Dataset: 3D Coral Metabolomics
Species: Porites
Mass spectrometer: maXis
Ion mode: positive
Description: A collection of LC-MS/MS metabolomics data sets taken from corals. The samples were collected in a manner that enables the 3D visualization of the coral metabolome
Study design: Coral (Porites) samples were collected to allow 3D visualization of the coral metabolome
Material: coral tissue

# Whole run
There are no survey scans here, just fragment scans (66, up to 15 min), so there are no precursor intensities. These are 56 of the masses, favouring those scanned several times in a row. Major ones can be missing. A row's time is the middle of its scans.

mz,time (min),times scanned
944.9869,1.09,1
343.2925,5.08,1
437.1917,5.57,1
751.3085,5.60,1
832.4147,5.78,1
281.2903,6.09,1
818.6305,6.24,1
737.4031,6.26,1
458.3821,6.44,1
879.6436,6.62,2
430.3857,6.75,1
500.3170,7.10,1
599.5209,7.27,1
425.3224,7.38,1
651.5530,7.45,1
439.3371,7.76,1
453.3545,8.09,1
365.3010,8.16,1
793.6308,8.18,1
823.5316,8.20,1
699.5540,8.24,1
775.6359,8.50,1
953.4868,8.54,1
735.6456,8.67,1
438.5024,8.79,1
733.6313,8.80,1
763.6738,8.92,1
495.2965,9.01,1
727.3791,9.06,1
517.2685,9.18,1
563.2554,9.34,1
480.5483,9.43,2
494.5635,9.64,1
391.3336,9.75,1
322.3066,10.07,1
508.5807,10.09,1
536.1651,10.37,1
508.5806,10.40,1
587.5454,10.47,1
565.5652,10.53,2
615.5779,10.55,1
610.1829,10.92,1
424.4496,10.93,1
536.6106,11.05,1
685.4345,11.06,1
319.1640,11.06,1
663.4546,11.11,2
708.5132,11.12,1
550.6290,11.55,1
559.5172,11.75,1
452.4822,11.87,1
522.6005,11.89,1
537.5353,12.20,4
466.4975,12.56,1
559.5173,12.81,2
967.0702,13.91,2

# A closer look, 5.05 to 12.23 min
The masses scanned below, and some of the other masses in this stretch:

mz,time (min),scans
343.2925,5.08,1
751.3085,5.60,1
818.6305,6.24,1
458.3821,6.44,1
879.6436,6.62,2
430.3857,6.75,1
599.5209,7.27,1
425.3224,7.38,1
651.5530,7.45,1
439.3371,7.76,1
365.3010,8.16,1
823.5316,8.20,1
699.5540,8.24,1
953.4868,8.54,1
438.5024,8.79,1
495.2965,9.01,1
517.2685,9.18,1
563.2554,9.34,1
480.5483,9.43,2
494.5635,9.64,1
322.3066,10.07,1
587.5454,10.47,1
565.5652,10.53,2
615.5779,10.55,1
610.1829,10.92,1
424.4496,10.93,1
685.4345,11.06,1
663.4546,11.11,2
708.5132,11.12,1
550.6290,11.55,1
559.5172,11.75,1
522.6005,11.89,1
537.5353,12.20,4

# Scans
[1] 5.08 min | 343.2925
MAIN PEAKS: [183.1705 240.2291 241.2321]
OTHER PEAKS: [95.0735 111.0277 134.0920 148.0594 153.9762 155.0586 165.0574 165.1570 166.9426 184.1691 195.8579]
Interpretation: Composition C19H39N2O3+; not identified further. A better scan would help confirm this. Much of the strong signal is not assigned to this ion.

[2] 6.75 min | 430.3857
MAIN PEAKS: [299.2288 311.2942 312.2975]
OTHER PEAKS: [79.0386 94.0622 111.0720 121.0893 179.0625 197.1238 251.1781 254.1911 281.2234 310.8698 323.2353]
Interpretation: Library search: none. No formula scored well. Fragments with one fitting formula: 79.0386 C2H7O3+.

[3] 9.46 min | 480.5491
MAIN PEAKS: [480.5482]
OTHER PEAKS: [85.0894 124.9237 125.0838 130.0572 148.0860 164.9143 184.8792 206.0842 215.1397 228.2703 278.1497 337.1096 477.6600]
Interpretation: Tentative composition C33H70N+.

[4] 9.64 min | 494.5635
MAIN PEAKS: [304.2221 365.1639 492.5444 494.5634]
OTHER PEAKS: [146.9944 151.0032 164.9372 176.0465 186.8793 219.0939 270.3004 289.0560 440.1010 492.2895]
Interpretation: Tentative composition C34H72N+. A better scan would help confirm this. Much of the strong signal is not assigned to this ion.

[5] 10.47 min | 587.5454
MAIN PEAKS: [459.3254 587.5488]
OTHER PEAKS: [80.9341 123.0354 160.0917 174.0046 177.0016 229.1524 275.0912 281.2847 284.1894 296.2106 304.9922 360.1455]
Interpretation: Composition C36H72N2NaO2+; not identified further. Another ion of the same compound would help confirm this.

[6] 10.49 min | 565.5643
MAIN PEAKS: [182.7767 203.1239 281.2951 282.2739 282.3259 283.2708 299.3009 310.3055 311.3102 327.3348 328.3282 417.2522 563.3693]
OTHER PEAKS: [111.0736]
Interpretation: Tentative composition C36H73N2O2+. Much of the strong signal is not assigned to this ion.

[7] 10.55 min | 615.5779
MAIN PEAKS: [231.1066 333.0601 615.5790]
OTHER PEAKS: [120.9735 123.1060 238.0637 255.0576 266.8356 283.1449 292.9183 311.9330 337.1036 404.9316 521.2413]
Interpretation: Tentative composition C38H76N2NaO2+. Another ion of the same compound would help confirm this.

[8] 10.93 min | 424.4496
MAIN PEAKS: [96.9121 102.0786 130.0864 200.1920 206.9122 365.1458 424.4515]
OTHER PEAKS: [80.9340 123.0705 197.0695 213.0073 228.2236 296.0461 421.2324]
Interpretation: Tentative composition C28H58NO+. A better scan would help confirm this. Much of the strong signal is not assigned to this ion.

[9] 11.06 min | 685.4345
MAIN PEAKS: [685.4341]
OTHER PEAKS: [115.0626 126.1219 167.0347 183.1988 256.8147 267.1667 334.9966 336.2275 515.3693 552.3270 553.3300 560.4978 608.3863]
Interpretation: Tentative composition C42H63NaO4P+. Another ion of the same compound would help confirm this.

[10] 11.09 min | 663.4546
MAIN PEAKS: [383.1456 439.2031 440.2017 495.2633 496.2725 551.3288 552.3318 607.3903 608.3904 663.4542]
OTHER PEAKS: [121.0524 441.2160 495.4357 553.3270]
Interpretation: [M+H]+ of C42H63O4P. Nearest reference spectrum Tris(2,4-di-tert-butylphenyl)phosphate, CC(C)(C)c1ccc(OP(=O)(Oc2ccc(C(C)(C)C)cc2C(C)(C)C)Oc2ccc(C(C)(C)C)cc2C(C)(C)C)c(C(C)(C)C)c1; the fit is partial, so an isomer is as likely.
Peak formulas, by exact mass: m/z 439.2031 C26H32O4P+ | m/z 495.2633 C30H40O4P+ | m/z 551.3288 C34H48O4P+ | m/z 607.3903 C38H56O4P+ | m/z 663.4542 precursor

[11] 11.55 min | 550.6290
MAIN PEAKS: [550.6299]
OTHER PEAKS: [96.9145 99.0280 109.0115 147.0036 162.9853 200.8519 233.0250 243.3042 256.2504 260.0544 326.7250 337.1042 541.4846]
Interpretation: Tentative composition C38H80N+.

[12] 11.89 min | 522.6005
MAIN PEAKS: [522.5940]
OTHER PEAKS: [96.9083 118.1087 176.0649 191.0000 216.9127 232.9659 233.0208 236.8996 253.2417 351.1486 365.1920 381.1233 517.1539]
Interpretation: Tentative composition C36H76N+. A better scan would help confirm this. Much of the strong signal is not assigned to this ion.

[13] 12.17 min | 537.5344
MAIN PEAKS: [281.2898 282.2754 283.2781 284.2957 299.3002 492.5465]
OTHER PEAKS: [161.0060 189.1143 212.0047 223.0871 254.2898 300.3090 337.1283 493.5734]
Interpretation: Ion C34H69N2O2+, likely [M+H]+ of C34H68N2O2; structure open. Much of the strong signal is not assigned to this ion.

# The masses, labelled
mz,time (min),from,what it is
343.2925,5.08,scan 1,probably C19H39N2O3+ (the spectrum may be mixed)
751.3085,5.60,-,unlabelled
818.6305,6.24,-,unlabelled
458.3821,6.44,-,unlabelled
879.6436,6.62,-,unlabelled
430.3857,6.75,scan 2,unlabelled
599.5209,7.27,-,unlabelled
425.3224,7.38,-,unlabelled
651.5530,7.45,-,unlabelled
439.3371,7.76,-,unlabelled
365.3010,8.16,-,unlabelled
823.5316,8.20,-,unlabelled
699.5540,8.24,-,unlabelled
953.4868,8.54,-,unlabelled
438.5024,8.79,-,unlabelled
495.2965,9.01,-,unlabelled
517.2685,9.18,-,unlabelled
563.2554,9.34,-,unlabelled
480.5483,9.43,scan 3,tentatively C33H70N+
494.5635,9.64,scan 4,tentatively C34H72N+ (the spectrum may be mixed)
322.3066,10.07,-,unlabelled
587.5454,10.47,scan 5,probably C36H72N2NaO2+
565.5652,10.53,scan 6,tentatively C36H73N2O2+ (the spectrum may be mixed)
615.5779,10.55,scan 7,tentatively C38H76N2NaO2+
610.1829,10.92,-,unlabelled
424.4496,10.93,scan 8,tentatively C28H58NO+ (the spectrum may be mixed)
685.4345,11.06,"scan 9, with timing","probably [M+Na]+ of the molecule that gives 663.4546 (tentatively Tris(2,4-di-tert-butylphenyl)phosphate or an isomer), usually a lab contaminant"
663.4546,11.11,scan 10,"tentatively Tris(2,4-di-tert-butylphenyl)phosphate or an isomer, C42H63O4P [M+H]+, usually a lab contaminant"
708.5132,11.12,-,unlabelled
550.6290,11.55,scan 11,tentatively C38H80N+
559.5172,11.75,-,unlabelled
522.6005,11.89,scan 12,tentatively C36H76N+ (the spectrum may be mixed)
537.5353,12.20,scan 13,probably C34H68N2O2 [M+H]+ (the spectrum may be mixed)

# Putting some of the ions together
- At 11.11 min, 2 masses probably come from one molecule, tentatively Tris(2,4-di-tert-butylphenyl)phosphate or an isomer (C42H63O4P), usually a lab contaminant: 663.4546 [M+H]+ and 685.4345 [M+Na]+.